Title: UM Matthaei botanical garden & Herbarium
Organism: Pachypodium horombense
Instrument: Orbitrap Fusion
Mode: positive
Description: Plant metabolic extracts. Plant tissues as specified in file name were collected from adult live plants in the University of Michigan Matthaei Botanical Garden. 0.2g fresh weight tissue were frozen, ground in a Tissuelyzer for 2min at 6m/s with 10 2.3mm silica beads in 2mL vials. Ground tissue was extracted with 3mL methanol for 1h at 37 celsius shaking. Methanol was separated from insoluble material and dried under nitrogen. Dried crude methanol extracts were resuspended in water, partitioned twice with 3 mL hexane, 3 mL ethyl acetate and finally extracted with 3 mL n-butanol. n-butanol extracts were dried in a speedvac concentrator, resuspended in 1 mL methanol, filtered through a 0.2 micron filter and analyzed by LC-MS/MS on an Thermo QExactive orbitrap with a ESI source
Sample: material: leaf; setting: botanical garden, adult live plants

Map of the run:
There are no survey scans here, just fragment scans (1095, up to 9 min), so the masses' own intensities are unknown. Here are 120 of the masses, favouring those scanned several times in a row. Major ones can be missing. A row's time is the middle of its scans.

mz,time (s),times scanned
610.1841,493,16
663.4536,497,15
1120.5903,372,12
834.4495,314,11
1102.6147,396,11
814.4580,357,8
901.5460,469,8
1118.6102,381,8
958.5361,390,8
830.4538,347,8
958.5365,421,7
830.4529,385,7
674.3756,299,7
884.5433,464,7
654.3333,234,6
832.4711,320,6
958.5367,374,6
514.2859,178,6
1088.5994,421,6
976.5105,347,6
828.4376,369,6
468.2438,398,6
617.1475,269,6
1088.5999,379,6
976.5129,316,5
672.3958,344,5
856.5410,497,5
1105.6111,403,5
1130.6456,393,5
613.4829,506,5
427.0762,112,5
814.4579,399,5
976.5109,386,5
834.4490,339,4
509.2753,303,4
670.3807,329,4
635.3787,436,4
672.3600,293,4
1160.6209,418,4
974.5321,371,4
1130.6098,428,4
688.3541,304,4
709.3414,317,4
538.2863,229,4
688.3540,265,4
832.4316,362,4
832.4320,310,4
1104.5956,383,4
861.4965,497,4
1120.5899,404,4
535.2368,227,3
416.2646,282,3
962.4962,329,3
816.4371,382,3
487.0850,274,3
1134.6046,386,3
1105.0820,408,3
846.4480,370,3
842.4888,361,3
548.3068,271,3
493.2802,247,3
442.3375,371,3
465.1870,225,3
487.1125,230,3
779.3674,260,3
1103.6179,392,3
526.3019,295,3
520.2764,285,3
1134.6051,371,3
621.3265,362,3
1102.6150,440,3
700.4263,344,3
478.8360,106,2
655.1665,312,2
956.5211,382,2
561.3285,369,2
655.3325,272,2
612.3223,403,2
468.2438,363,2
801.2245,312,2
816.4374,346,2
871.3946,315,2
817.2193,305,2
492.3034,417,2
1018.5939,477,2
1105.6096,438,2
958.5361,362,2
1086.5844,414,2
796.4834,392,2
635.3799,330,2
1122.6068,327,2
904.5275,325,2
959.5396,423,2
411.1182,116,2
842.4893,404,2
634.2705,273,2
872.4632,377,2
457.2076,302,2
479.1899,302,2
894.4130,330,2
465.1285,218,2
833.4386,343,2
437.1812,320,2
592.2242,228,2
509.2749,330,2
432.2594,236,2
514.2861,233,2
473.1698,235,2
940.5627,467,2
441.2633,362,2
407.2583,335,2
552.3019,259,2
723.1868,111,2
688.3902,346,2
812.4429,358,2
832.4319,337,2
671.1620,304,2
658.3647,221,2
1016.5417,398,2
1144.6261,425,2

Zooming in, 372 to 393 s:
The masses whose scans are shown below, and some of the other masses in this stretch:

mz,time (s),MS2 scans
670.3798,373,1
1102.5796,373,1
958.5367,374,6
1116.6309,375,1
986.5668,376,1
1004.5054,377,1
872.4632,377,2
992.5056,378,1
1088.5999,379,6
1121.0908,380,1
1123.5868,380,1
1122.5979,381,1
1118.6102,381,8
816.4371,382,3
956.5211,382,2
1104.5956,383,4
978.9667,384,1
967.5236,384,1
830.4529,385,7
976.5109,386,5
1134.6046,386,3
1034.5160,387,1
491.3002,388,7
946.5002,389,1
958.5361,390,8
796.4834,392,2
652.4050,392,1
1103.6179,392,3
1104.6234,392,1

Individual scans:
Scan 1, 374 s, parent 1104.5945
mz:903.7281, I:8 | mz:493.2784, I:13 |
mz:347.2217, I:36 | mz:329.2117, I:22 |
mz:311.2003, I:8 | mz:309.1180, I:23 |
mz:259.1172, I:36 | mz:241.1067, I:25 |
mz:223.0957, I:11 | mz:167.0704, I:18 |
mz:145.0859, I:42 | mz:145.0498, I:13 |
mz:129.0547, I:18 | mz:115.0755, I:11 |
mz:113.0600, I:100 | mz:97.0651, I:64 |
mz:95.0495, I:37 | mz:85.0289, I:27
Likely formula C54H86O22 ([M+NH4]+, ion C54H90NO22+). (p = 0.98).
Peak formulas, by exact mass:
  85.0289: C4H5O2+
  95.0495: C6H7O+
  97.0651: C6H9O+
  113.0600: C6H9O2+
  115.0755: C6H11O2+
  129.0547: C6H9O3+
  145.0498: C6H9O4+
  145.0859: C7H13O3+
  167.0704: C9H11O3+
  223.0957: C12H15O4+
  241.1067: C12H17O5+
  259.1172: C12H19O6+
  309.1180: C12H21O9+
  311.2003: C21H27O2+
  329.2117: C21H29O3+
  347.2217: C21H31O4+
  493.2784: C27H41O8+

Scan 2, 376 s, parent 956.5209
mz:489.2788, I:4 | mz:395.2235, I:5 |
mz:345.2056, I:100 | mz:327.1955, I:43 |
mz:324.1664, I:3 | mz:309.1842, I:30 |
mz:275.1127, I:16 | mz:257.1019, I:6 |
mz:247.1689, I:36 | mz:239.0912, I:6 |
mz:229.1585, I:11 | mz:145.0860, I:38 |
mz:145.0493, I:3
Tentatively COC1CC(OC2CC3=CCC4C(=O)C(C)(c5ccoc5C)CCC4C3(C)CC2O)OC(C)C1OC1CC(OC)C(OC2CC(OC)C(OC3OC(CO)C(O)C(O)C3O)C(C)O2)C(C)O1 or a related isomer (C48H74O18, [M+NH4]+). (p = 0.52).
Possible structures for C48H74O18 [M+NH4]+ (probability):
  COC1CC(OC2CC3=CCC4C(=O)C(C)(c5ccoc5C)CCC4C3(C)CC2O)OC(C)C1OC1CC(OC)C(OC2CC(OC)C(OC3OC(CO)C(O)C(O)C3O)C(C)O2)C(C)O1: 0.22
  not listed: 0.78
Peak formulas, by exact mass:
  145.0860: C7H13O3+
  229.1585: C16H21O+
  239.0912: C12H15O5+
  247.1689: C16H23O2+
  257.1019: C12H17O6+
  275.1127: C12H19O7+
  309.1842: C21H25O2+
  327.1955: C21H27O3+
  345.2056: C21H29O4+
  395.2235: C25H31O4+
  489.2788: C35H37O2+

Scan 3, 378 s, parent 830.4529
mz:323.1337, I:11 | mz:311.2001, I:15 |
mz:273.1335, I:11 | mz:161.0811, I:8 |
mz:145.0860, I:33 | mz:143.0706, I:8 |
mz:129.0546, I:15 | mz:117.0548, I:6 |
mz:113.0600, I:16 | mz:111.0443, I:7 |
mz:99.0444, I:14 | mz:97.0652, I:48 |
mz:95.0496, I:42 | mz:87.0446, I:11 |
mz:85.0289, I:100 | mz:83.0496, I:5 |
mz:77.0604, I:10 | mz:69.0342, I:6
Likely formula C41H64O16 ([M+NH4]+, ion C41H68NO16+). (p = 0.96).
Peak formulas, by exact mass:
  69.0342: C4H5O+
  77.0604: C3H9O2+
  83.0496: C5H7O+
  85.0289: C4H5O2+
  87.0446: C4H7O2+
  95.0496: C6H7O+
  97.0652: C6H9O+
  99.0444: C5H7O2+
  111.0443: C6H7O2+
  113.0600: C6H9O2+
  117.0548: C5H9O3+
  129.0546: C6H9O3+
  143.0706: C7H11O3+
  145.0860: C7H13O3+
  161.0811: C7H13O4+
  273.1335: C13H21O6+
  311.2001: C21H27O2+
  323.1337: C13H23O9+

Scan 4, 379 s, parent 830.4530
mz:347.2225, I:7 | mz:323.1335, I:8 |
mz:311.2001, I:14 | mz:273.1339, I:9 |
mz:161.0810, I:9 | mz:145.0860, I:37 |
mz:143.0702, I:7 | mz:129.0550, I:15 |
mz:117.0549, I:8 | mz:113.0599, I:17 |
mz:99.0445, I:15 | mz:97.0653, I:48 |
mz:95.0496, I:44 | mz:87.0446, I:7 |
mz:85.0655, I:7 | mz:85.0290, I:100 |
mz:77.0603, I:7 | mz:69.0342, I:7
Likely formula C41H64O16 ([M+NH4]+, ion C41H68NO16+). (p = 0.97).
Peak formulas, by exact mass:
  69.0342: C4H5O+
  77.0603: C3H9O2+
  85.0290: C4H5O2+
  85.0655: C5H9O+
  87.0446: C4H7O2+
  95.0496: C6H7O+
  97.0653: C6H9O+
  99.0445: C5H7O2+
  113.0599: C6H9O2+
  117.0549: C5H9O3+
  129.0550: C6H9O3+
  143.0702: C7H11O3+
  145.0860: C7H13O3+
  161.0810: C7H13O4+
  273.1339: C13H21O6+
  311.2001: C21H27O2+
  323.1335: C13H23O9+
  347.2225: C21H31O4+

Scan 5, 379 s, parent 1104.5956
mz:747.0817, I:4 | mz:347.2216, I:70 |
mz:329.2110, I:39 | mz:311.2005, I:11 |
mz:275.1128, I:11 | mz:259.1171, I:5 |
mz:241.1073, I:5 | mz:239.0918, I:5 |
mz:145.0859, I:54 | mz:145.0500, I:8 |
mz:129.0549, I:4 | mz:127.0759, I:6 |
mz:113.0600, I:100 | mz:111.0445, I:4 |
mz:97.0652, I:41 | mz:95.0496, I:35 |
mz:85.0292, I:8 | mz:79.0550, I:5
Likely formula C54H86O22 ([M+NH4]+, ion C54H90NO22+). (p = 0.98).
Peak formulas, by exact mass:
  79.0550: C6H7+
  85.0292: C4H5O2+
  95.0496: C6H7O+
  97.0652: C6H9O+
  111.0445: C6H7O2+
  113.0600: C6H9O2+
  127.0759: C7H11O2+
  129.0549: C6H9O3+
  145.0500: C6H9O4+
  145.0859: C7H13O3+
  239.0918: C12H15O5+
  241.1073: C12H17O5+
  259.1171: C12H19O6+
  275.1128: C12H19O7+
  311.2005: C21H27O2+
  329.2110: C21H29O3+
  347.2216: C21H31O4+

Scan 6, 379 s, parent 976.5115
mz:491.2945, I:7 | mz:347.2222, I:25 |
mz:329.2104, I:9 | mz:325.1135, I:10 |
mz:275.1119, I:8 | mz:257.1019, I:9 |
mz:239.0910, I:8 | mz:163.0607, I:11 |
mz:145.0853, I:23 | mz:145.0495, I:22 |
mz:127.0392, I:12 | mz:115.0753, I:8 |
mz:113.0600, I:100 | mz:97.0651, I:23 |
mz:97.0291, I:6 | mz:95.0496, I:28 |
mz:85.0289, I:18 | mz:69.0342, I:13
Likely formula C47H74O20 ([M+NH4]+, ion C47H78NO20+). (p = 0.99).
Peak formulas, by exact mass:
  69.0342: C4H5O+
  85.0289: C4H5O2+
  95.0496: C6H7O+
  97.0291: C5H5O2+
  97.0651: C6H9O+
  113.0600: C6H9O2+
  115.0753: C6H11O2+
  127.0392: C6H7O3+
  145.0495: C6H9O4+
  145.0853: C7H13O3+
  163.0607: C6H11O5+
  239.0910: C12H15O5+
  257.1019: C12H17O6+
  275.1119: C12H19O7+
  325.1135: C12H21O10+
  329.2104: C21H29O3+
  347.2222: C21H31O4+
  491.2945: C35H39O2+

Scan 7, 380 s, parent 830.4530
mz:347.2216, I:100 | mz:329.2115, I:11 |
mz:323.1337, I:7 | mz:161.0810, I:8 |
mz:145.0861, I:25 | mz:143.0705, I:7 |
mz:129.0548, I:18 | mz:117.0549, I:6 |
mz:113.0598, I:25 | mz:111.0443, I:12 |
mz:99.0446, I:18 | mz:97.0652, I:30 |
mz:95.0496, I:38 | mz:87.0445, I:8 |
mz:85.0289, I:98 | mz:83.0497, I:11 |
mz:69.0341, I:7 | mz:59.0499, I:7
Likely formula C41H64O16 ([M+NH4]+, ion C41H68NO16+). (p = 0.99).
Peak formulas, by exact mass:
  59.0499: C3H7O+
  69.0341: C4H5O+
  83.0497: C5H7O+
  85.0289: C4H5O2+
  87.0445: C4H7O2+
  95.0496: C6H7O+
  97.0652: C6H9O+
  99.0446: C5H7O2+
  111.0443: C6H7O2+
  113.0598: C6H9O2+
  117.0549: C5H9O3+
  129.0548: C6H9O3+
  143.0705: C7H11O3+
  145.0861: C7H13O3+
  161.0810: C7H13O4+
  323.1337: C13H23O9+
  329.2115: C21H29O3+
  347.2216: C21H31O4+

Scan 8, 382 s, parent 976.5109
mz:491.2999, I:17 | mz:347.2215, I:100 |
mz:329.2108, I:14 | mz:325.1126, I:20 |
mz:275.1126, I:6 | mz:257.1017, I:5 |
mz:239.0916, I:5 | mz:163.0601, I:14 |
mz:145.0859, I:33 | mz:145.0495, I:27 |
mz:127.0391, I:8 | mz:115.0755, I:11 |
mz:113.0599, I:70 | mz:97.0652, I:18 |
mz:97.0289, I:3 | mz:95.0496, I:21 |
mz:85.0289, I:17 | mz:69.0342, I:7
Likely formula C47H74O20 ([M+NH4]+, ion C47H78NO20+). (p = 0.99).
Peak formulas, by exact mass:
  69.0342: C4H5O+
  85.0289: C4H5O2+
  95.0496: C6H7O+
  97.0652: C6H9O+
  113.0599: C6H9O2+
  115.0755: C6H11O2+
  127.0391: C6H7O3+
  145.0495: C6H9O4+
  145.0859: C7H13O3+
  163.0601: C6H11O5+
  239.0916: C12H15O5+
  257.1017: C12H17O6+
  275.1126: C12H19O7+
  325.1126: C12H21O10+
  329.2108: C21H29O3+
  347.2215: C21H31O4+
  491.2999: C28H43O7+

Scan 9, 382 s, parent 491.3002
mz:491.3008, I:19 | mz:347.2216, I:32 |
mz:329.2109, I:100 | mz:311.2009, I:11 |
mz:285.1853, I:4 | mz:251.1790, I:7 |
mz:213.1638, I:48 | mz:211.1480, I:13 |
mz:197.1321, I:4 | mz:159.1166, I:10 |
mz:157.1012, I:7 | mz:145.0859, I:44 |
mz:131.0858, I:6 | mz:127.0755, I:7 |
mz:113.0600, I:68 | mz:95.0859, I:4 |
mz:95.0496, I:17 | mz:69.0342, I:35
Ion formula C28H43O7+; adduct and structure open. (p = 1.00).
Peak formulas, by exact mass:
  69.0342: C4H5O+
  95.0496: C6H7O+
  95.0859: C7H11+
  113.0600: C6H9O2+
  127.0755: C7H11O2+
  131.0858: C10H11+
  145.0859: C7H13O3+
  157.1012: C12H13+
  159.1166: C12H15+
  197.1321: C15H17+
  211.1480: C16H19+
  213.1638: C16H21+
  251.1790: C19H23+
  285.1853: C19H25O2+
  311.2009: C21H27O2+
  329.2109: C21H29O3+
  347.2216: C21H31O4+
  491.3008: precursor

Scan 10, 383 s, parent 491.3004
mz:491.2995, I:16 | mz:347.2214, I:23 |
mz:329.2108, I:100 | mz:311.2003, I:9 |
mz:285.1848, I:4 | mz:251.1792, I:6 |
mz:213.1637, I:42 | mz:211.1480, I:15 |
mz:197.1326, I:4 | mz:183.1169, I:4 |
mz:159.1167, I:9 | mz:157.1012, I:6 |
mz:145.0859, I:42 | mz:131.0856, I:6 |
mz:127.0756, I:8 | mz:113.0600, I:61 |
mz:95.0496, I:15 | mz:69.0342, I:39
Ion formula C28H43O7+; adduct and structure open. (p = 1.00).
Peak formulas, by exact mass:
  69.0342: C4H5O+
  95.0496: C6H7O+
  113.0600: C6H9O2+
  127.0756: C7H11O2+
  131.0856: C10H11+
  145.0859: C7H13O3+
  157.1012: C12H13+
  159.1167: C12H15+
  197.1326: C15H17+
  211.1480: C16H19+
  213.1637: C16H21+
  251.1792: C19H23+
  311.2003: C21H27O2+
  329.2108: C21H29O3+
  347.2214: C21H31O4+
  491.2995: precursor

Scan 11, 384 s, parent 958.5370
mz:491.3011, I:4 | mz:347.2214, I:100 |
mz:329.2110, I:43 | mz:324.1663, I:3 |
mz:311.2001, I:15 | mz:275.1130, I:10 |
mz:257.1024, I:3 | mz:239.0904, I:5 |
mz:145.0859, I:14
Likely formula C48H76O18 ([M+NH4]+, ion C48H80NO18+). (p = 0.99).
Peak formulas, by exact mass:
  145.0859: C7H13O3+
  239.0904: C12H15O5+
  275.1130: C12H19O7+
  311.2001: C21H27O2+
  329.2110: C21H29O3+
  347.2214: C21H31O4+
  491.3011: C28H43O7+

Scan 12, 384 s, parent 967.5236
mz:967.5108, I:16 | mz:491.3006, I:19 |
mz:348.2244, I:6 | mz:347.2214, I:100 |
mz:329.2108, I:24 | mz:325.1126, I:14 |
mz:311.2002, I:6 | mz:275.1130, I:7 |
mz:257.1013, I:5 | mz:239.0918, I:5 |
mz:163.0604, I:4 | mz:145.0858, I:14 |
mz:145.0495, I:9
Best ion formula, uncertain: C48H80NaO18+. Another ion of the same compound would help confirm this. (p = 0.80).
Peak formulas, by exact mass:
  145.0495: C6H9O4+
  145.0858: C7H13O3+
  239.0918: C12H15O5+
  257.1013: C12H17O6+
  275.1130: C12H19O7+
  311.2002: C21H27O2+
  325.1126: C12H21O10+
  329.2108: C21H29O3+

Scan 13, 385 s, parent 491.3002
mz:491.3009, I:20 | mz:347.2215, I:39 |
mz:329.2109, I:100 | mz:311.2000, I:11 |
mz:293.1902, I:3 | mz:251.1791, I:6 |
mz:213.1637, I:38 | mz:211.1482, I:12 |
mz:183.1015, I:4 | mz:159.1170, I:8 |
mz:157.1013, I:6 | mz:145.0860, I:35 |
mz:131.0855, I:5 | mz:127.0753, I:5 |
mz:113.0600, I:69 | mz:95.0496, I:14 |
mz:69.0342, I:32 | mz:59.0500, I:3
Ion formula C28H43O7+; adduct and structure open. (p = 1.00).
Peak formulas, by exact mass:
  69.0342: C4H5O+
  95.0496: C6H7O+
  113.0600: C6H9O2+
  127.0753: C7H11O2+
  131.0855: C10H11+
  145.0860: C7H13O3+
  157.1013: C12H13+
  159.1170: C12H15+
  211.1482: C16H19+
  213.1637: C16H21+
  251.1791: C19H23+
  311.2000: C21H27O2+
  329.2109: C21H29O3+
  347.2215: C21H31O4+
  491.3009: precursor

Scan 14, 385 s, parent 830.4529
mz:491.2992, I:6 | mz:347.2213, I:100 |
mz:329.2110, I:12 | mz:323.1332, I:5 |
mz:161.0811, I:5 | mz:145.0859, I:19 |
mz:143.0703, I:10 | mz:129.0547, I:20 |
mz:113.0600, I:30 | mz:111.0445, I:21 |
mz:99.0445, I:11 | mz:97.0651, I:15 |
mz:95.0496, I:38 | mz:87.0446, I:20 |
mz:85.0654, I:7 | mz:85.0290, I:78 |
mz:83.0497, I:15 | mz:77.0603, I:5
Likely formula C41H64O16 ([M+NH4]+, ion C41H68NO16+). (p = 0.99).
Peak formulas, by exact mass:
  77.0603: C3H9O2+
  83.0497: C5H7O+
  85.0290: C4H5O2+
  85.0654: C5H9O+
  87.0446: C4H7O2+
  95.0496: C6H7O+
  97.0651: C6H9O+
  99.0445: C5H7O2+
  111.0445: C6H7O2+
  113.0600: C6H9O2+
  129.0547: C6H9O3+
  143.0703: C7H11O3+
  145.0859: C7H13O3+
  161.0811: C7H13O4+
  323.1332: C13H23O9+
  329.2110: C21H29O3+
  347.2213: C21H31O4+
  491.2992: C28H43O7+

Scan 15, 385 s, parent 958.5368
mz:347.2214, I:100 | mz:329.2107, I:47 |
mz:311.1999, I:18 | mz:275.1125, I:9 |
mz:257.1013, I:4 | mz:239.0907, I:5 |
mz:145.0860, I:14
Likely formula C48H76O18 ([M+NH4]+, ion C48H80NO18+). (p = 0.99).
Peak formulas, by exact mass:
  145.0860: C7H13O3+
  239.0907: C12H15O5+
  257.1013: C12H17O6+
  275.1125: C12H19O7+
  311.1999: C21H27O2+
  329.2107: C21H29O3+
  347.2214: C21H31O4+

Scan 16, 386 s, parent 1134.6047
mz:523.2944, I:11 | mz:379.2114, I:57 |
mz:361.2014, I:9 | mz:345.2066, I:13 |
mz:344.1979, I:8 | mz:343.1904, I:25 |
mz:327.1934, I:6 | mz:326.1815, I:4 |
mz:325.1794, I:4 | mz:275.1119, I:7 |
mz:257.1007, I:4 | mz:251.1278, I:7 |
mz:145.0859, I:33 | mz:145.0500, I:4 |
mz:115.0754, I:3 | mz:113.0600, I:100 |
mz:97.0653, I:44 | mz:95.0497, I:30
Likely formula C55H88O23 ([M+NH4]+, ion C55H92NO23+). (p = 0.92). Likely class: Steroids and steroid derivatives.
Peak formulas, by exact mass:
  95.0497: C6H7O+
  97.0653: C6H9O+
  113.0600: C6H9O2+
  145.0859: C7H13O3+
  251.1278: C14H19O4+
  275.1119: C12H19O7+
  325.1794: C21H25O3+
  343.1904: C21H27O4+
  345.2066: C21H29O4+
  361.2014: C21H29O5+
  379.2114: C21H31O6+

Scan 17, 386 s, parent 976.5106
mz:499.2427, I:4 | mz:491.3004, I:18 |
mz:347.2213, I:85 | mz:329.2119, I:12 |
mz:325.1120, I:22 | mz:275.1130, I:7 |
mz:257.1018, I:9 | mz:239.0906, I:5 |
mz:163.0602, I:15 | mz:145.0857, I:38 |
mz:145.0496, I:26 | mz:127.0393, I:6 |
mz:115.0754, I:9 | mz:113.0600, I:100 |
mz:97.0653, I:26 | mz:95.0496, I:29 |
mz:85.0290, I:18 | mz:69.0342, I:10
Likely formula C47H74O20 ([M+NH4]+, ion C47H78NO20+). (p = 0.99).
Peak formulas, by exact mass:
  69.0342: C4H5O+
  85.0290: C4H5O2+
  95.0496: C6H7O+
  97.0653: C6H9O+
  113.0600: C6H9O2+
  115.0754: C6H11O2+
  127.0393: C6H7O3+
  145.0496: C6H9O4+
  145.0857: C7H13O3+
  163.0602: C6H11O5+
  239.0906: C12H15O5+
  257.1018: C12H17O6+
  275.1130: C12H19O7+
  325.1120: C12H21O10+
  329.2119: C21H29O3+
  347.2213: C21H31O4+
  491.3004: C28H43O7+

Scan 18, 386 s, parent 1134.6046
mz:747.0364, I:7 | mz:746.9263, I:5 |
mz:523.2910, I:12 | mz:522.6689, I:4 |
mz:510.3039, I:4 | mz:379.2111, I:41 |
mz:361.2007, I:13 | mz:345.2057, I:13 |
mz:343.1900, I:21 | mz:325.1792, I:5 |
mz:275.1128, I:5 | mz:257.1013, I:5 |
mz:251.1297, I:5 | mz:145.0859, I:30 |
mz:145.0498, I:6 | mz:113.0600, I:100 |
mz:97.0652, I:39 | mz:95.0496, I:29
Likely formula C55H88O23 ([M+NH4]+, ion C55H92NO23+). (p = 0.91).
Peak formulas, by exact mass:
  95.0496: C6H7O+
  97.0652: C6H9O+
  113.0600: C6H9O2+
  145.0498: C6H9O4+
  145.0859: C7H13O3+
  257.1013: C12H17O6+
  275.1128: C12H19O7+
  325.1792: C21H25O3+
  343.1900: C21H27O4+
  345.2057: C21H29O4+
  361.2007: C21H29O5+
  379.2111: C21H31O6+

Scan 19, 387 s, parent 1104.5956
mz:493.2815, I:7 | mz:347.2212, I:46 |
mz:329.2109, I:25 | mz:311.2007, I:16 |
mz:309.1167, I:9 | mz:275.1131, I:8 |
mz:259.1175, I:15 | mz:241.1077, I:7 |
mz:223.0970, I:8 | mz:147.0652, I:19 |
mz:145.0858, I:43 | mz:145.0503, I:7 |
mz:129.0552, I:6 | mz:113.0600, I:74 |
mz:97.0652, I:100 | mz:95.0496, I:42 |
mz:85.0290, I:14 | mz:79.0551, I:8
Likely formula C54H86O22 ([M+NH4]+, ion C54H90NO22+). (p = 0.98).
Peak formulas, by exact mass:
  79.0551: C6H7+
  85.0290: C4H5O2+
  95.0496: C6H7O+
  97.0652: C6H9O+
  113.0600: C6H9O2+
  129.0552: C6H9O3+
  145.0503: C6H9O4+
  145.0858: C7H13O3+
  147.0652: C6H11O4+
  223.0970: C12H15O4+
  241.1077: C12H17O5+
  259.1175: C12H19O6+
  275.1131: C12H19O7+
  311.2007: C21H27O2+
  329.2109: C21H29O3+
  347.2212: C21H31O4+
  493.2815: C27H41O8+

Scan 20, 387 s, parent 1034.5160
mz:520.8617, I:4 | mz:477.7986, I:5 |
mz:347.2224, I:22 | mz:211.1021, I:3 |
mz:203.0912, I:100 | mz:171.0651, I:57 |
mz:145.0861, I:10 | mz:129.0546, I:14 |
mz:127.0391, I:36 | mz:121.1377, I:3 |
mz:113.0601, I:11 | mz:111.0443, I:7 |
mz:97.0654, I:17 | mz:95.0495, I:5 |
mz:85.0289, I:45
Likely formula C49H76O22 ([M+NH4]+, ion C49H80NO22+). (p = 0.96). Likely class: Steroids and steroid derivatives.
Peak formulas, by exact mass:
  85.0289: C4H5O2+
  95.0495: C6H7O+
  97.0654: C6H9O+
  111.0443: C6H7O2+
  113.0601: C6H9O2+
  127.0391: C6H7O3+
  129.0546: C6H9O3+
  145.0861: C7H13O3+
  171.0651: C8H11O4+
  203.0912: C9H15O5+
  347.2224: C21H31O4+

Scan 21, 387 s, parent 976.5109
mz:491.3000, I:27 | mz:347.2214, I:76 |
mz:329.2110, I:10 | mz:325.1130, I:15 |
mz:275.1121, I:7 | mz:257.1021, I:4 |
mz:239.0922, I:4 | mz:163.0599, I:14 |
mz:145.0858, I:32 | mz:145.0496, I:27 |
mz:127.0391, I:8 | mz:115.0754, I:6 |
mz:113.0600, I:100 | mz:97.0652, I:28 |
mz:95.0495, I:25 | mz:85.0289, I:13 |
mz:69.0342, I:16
Likely formula C47H74O20 ([M+NH4]+, ion C47H78NO20+). (p = 0.99).
Peak formulas, by exact mass:
  69.0342: C4H5O+
  85.0289: C4H5O2+
  95.0495: C6H7O+
  97.0652: C6H9O+
  113.0600: C6H9O2+
  115.0754: C6H11O2+
  127.0391: C6H7O3+
  145.0496: C6H9O4+
  145.0858: C7H13O3+
  163.0599: C6H11O5+
  239.0922: C12H15O5+
  257.1021: C12H17O6+
  275.1121: C12H19O7+
  325.1130: C12H21O10+
  329.2110: C21H29O3+
  347.2214: C21H31O4+
  491.3000: C28H43O7+

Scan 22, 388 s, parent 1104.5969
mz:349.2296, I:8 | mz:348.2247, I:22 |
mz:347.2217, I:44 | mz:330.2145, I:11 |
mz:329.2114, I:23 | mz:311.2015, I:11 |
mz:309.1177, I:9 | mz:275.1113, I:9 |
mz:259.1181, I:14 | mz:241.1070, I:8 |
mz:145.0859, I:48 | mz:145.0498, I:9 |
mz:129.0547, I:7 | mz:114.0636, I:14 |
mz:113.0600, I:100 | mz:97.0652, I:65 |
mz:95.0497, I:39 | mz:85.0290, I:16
Likely formula C54H86O22 ([M+NH4]+, ion C54H90NO22+). (p = 0.97).
Peak formulas, by exact mass:
  85.0290: C4H5O2+
  95.0497: C6H7O+
  97.0652: C6H9O+
  113.0600: C6H9O2+
  129.0547: C6H9O3+
  145.0498: C6H9O4+
  145.0859: C7H13O3+
  241.1070: C12H17O5+
  259.1181: C12H19O6+
  309.1177: C12H21O9+
  311.2015: C21H27O2+
  329.2114: C21H29O3+
  347.2217: C21H31O4+

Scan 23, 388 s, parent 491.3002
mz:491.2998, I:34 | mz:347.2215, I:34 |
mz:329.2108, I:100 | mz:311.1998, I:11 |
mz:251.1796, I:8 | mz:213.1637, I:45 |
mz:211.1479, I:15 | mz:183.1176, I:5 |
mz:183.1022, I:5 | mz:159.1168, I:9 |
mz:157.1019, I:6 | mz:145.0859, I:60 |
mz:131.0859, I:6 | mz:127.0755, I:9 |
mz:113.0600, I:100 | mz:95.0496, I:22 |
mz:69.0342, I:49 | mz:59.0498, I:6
Ion formula C28H43O7+; adduct and structure open. (p = 1.00).
Peak formulas, by exact mass:
  59.0498: C3H7O+
  69.0342: C4H5O+
  95.0496: C6H7O+
  113.0600: C6H9O2+
  127.0755: C7H11O2+
  131.0859: C10H11+
  145.0859: C7H13O3+
  157.1019: C12H13+
  159.1168: C12H15+
  183.1022: C10H15O3+
  183.1176: C14H15+
  211.1479: C16H19+
  213.1637: C16H21+
  251.1796: C19H23+
  311.1998: C21H27O2+
  329.2108: C21H29O3+
  347.2215: C21H31O4+
  491.2998: precursor

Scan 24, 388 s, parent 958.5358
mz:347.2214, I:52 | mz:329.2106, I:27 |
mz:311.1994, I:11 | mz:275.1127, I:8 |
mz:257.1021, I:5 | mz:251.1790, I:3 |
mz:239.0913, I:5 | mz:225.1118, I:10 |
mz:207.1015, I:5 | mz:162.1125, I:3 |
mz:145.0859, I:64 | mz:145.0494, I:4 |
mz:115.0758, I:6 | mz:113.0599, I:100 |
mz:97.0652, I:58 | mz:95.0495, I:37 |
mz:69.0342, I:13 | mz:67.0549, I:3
Likely formula C48H76O18 ([M+NH4]+, ion C48H80NO18+). (p = 0.98).
Possible structures for C48H76O18 [M+NH4]+ (probability):
  COC1CC(OC2CCC3(C)C(=CCC4C3CCC3(C)C5C6COC5(C)OC43O6)C2)OC(C)C1OC1CC(OC)C(OC2CC(OC)C(OC3OC(CO)C(O)C(O)C3O)C(C)O2)C(C)O1 (in silico): 0.09
  COC1CC(OC2CCC3(C)C(=CCC45OC(C)C6CCC(=O)C6(C)C(CC43)O5)C2)OC(C)C1OC1CC(OC)C(OC2CC(OC)C(OC3OC(CO)C(O)C(O)C3O)C(C)O2)C(C)O1 (in silico): 0.07
  not listed: 0.84
Peak formulas, by exact mass:
  69.0342: C4H5O+
  95.0495: C6H7O+
  97.0652: C6H9O+
  113.0599: C6H9O2+
  115.0758: C6H11O2+
  145.0494: C6H9O4+
  145.0859: C7H13O3+
  207.1015: C12H15O3+
  225.1118: C12H17O4+
  239.0913: C12H15O5+
  257.1021: C12H17O6+
  275.1127: C12H19O7+
  311.1994: C21H27O2+
  329.2106: C21H29O3+
  347.2214: C21H31O4+

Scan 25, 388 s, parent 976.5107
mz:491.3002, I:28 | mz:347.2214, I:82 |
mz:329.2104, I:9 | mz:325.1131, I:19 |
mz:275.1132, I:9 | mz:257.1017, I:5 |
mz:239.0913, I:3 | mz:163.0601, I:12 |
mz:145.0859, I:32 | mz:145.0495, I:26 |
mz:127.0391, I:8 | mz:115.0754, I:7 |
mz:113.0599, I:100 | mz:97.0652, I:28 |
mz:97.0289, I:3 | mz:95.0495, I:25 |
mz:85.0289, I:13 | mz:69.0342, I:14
Likely formula C47H74O20 ([M+NH4]+, ion C47H78NO20+). (p = 0.99).
Peak formulas, by exact mass:
  69.0342: C4H5O+
  85.0289: C4H5O2+
  95.0495: C6H7O+
  97.0652: C6H9O+
  113.0599: C6H9O2+
  115.0754: C6H11O2+
  127.0391: C6H7O3+
  145.0495: C6H9O4+
  145.0859: C7H13O3+
  163.0601: C6H11O5+
  257.1017: C12H17O6+
  275.1132: C12H19O7+
  325.1131: C12H21O10+
  329.2104: C21H29O3+
  347.2214: C21H31O4+
  491.3002: C28H43O7+

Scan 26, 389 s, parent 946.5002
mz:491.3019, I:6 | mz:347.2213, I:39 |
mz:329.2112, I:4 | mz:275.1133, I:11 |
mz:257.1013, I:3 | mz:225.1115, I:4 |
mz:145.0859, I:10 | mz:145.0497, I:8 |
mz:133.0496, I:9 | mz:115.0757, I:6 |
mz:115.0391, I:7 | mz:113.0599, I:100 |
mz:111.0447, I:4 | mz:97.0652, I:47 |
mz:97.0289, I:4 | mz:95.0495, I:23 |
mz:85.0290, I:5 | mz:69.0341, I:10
Likely formula C46H72O19 ([M+NH4]+, ion C46H76NO19+). (p = 0.98).
Peak formulas, by exact mass:
  69.0341: C4H5O+
  85.0290: C4H5O2+
  95.0495: C6H7O+
  97.0652: C6H9O+
  113.0599: C6H9O2+
  115.0391: C5H7O3+
  115.0757: C6H11O2+
  133.0496: C5H9O4+
  145.0497: C6H9O4+
  145.0859: C7H13O3+
  225.1115: C12H17O4+
  275.1133: C12H19O7+
  347.2213: C21H31O4+
  491.3019: C28H43O7+

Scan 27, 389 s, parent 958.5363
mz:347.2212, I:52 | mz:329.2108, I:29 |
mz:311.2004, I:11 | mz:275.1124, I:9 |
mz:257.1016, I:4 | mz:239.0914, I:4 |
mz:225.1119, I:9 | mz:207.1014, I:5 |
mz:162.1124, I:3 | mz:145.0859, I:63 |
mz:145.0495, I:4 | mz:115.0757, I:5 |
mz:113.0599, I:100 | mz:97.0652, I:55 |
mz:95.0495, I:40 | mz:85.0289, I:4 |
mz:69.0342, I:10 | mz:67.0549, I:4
Likely formula C48H76O18 ([M+NH4]+, ion C48H80NO18+). (p = 0.98).
Possible structures for C48H76O18 [M+NH4]+ (probability):
  COC1CC(OC2CCC3(C)C(=CCC4C3CCC3(C)C5C6COC5(C)OC43O6)C2)OC(C)C1OC1CC(OC)C(OC2CC(OC)C(OC3OC(CO)C(O)C(O)C3O)C(C)O2)C(C)O1 (in silico): 0.09
  COC1CC(OC2CCC3(C)C(=CCC45OC(C)C6CCC(=O)C6(C)C(CC43)O5)C2)OC(C)C1OC1CC(OC)C(OC2CC(OC)C(OC3OC(CO)C(O)C(O)C3O)C(C)O2)C(C)O1 (in silico): 0.07
  not listed: 0.84
Peak formulas, by exact mass:
  69.0342: C4H5O+
  85.0289: C4H5O2+
  95.0495: C6H7O+
  97.0652: C6H9O+
  113.0599: C6H9O2+
  115.0757: C6H11O2+
  145.0495: C6H9O4+
  145.0859: C7H13O3+
  207.1014: C12H15O3+
  225.1119: C12H17O4+
  275.1124: C12H19O7+
  311.2004: C21H27O2+
  329.2108: C21H29O3+
  347.2212: C21H31O4+

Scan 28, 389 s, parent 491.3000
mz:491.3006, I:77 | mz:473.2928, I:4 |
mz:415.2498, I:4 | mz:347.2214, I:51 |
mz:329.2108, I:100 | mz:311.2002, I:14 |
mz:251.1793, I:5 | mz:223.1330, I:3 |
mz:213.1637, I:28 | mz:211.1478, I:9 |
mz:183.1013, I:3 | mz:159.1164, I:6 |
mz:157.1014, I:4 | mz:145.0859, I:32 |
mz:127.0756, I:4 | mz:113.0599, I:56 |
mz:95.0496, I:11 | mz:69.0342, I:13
Ion formula C28H43O7+; adduct and structure open. (p = 1.00).
Peak formulas, by exact mass:
  69.0342: C4H5O+
  95.0496: C6H7O+
  113.0599: C6H9O2+
  145.0859: C7H13O3+
  157.1014: C12H13+
  159.1164: C12H15+
  211.1478: C16H19+
  213.1637: C16H21+
  251.1793: C19H23+
  311.2002: C21H27O2+
  329.2108: C21H29O3+
  347.2214: C21H31O4+
  491.3006: precursor

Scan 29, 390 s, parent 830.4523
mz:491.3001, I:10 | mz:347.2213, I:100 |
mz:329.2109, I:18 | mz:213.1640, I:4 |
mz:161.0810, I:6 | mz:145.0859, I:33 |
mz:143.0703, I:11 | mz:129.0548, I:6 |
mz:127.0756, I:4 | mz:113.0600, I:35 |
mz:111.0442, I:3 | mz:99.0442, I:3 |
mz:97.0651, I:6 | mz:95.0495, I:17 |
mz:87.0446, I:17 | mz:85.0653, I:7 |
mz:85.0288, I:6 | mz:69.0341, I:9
Likely formula C41H64O16 ([M+NH4]+, ion C41H68NO16+). (p = 0.98).
Peak formulas, by exact mass:
  69.0341: C4H5O+
  85.0288: C4H5O2+
  85.0653: C5H9O+
  87.0446: C4H7O2+
  95.0495: C6H7O+
  97.0651: C6H9O+
  113.0600: C6H9O2+
  129.0548: C6H9O3+
  143.0703: C7H11O3+
  145.0859: C7H13O3+
  161.0810: C7H13O4+
  329.2109: C21H29O3+
  347.2213: C21H31O4+
  491.3001: C28H43O7+

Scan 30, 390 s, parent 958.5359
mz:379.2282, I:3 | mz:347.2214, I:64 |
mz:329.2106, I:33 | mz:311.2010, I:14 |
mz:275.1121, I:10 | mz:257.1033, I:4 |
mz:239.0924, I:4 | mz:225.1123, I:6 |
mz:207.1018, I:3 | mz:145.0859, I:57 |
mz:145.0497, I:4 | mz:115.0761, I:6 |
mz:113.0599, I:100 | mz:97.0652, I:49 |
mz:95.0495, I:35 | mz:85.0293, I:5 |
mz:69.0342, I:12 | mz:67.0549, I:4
Likely formula C48H76O18 ([M+NH4]+, ion C48H80NO18+). (p = 0.99).
Possible structures for C48H76O18 [M+NH4]+ (probability):
  COC1CC(OC2CCC3(C)C(=CCC4C3CCC3(C)C5C6COC5(C)OC43O6)C2)OC(C)C1OC1CC(OC)C(OC2CC(OC)C(OC3OC(CO)C(O)C(O)C3O)C(C)O2)C(C)O1 (in silico): 0.09
  COC1CC(OC2CCC3(C)C(=CCC45OC(C)C6CCC(=O)C6(C)C(CC43)O5)C2)OC(C)C1OC1CC(OC)C(OC2CC(OC)C(OC3OC(CO)C(O)C(O)C3O)C(C)O2)C(C)O1 (in silico): 0.07
  not listed: 0.84
Peak formulas, by exact mass:
  69.0342: C4H5O+
  85.0293: C4H5O2+
  95.0495: C6H7O+
  97.0652: C6H9O+
  113.0599: C6H9O2+
  115.0761: C6H11O2+
  145.0497: C6H9O4+
  145.0859: C7H13O3+
  225.1123: C12H17O4+
  239.0924: C12H15O5+
  275.1121: C12H19O7+
  311.2010: C21H27O2+
  329.2106: C21H29O3+
  347.2214: C21H31O4+

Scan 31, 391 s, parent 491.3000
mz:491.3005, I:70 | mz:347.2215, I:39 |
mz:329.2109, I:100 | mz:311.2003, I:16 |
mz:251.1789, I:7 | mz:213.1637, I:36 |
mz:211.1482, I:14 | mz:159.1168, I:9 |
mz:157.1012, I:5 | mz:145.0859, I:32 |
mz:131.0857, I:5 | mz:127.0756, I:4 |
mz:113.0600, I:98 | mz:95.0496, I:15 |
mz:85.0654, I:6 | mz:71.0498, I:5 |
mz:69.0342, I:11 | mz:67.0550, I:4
Ion formula C28H43O7+; adduct and structure open. (p = 1.00).
Peak formulas, by exact mass:
  67.0550: C5H7+
  69.0342: C4H5O+
  71.0498: C4H7O+
  85.0654: C5H9O+
  95.0496: C6H7O+
  113.0600: C6H9O2+
  127.0756: C7H11O2+
  131.0857: C10H11+
  145.0859: C7H13O3+
  157.1012: C12H13+
  159.1168: C12H15+
  211.1482: C16H19+
  213.1637: C16H21+
  251.1789: C19H23+
  311.2003: C21H27O2+
  329.2109: C21H29O3+
  347.2215: C21H31O4+
  491.3005: precursor

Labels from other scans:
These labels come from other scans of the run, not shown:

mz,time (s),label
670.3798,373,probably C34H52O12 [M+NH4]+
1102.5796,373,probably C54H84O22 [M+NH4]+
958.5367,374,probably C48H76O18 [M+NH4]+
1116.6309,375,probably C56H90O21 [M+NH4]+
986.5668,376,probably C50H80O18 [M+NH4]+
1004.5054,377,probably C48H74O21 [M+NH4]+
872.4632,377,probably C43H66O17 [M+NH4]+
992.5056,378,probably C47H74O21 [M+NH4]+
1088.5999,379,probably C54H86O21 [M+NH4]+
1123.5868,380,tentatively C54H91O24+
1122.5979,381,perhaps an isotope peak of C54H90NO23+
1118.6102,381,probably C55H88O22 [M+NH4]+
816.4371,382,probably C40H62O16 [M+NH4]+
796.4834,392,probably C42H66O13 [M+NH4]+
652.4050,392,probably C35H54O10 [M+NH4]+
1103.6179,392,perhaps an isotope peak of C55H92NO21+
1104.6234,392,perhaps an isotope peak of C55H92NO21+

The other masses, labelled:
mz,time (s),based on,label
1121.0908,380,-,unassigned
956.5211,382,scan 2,"tentatively COC1CC(OC2CC3=CCC4C(=O)C(C)(c5ccoc5C)CCC4C3(C)CC2O)OC(C)C1OC1CC(OC)C(OC2CC(OC)C(OC3OC(CO)C(O)C(O)C3O)C(C)O2)C(C)O1 or an isomer, C48H74O18 [M+NH4]+"
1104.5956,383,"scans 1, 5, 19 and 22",probably C54H86O22 [M+NH4]+
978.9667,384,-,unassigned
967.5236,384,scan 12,tentatively C48H80NaO18+
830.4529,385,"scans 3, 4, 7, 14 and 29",probably C41H64O16 [M+NH4]+
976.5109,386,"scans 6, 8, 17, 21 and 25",probably C47H74O20 [M+NH4]+
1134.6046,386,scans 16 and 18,probably C55H88O23 [M+NH4]+
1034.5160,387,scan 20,probably C49H76O22 [M+NH4]+
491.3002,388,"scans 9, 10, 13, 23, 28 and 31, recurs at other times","C28H43O7+ (perhaps background, or a peak's tail)"
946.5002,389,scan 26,probably C46H72O19 [M+NH4]+
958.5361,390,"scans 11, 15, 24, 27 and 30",probably C48H76O18 [M+NH4]+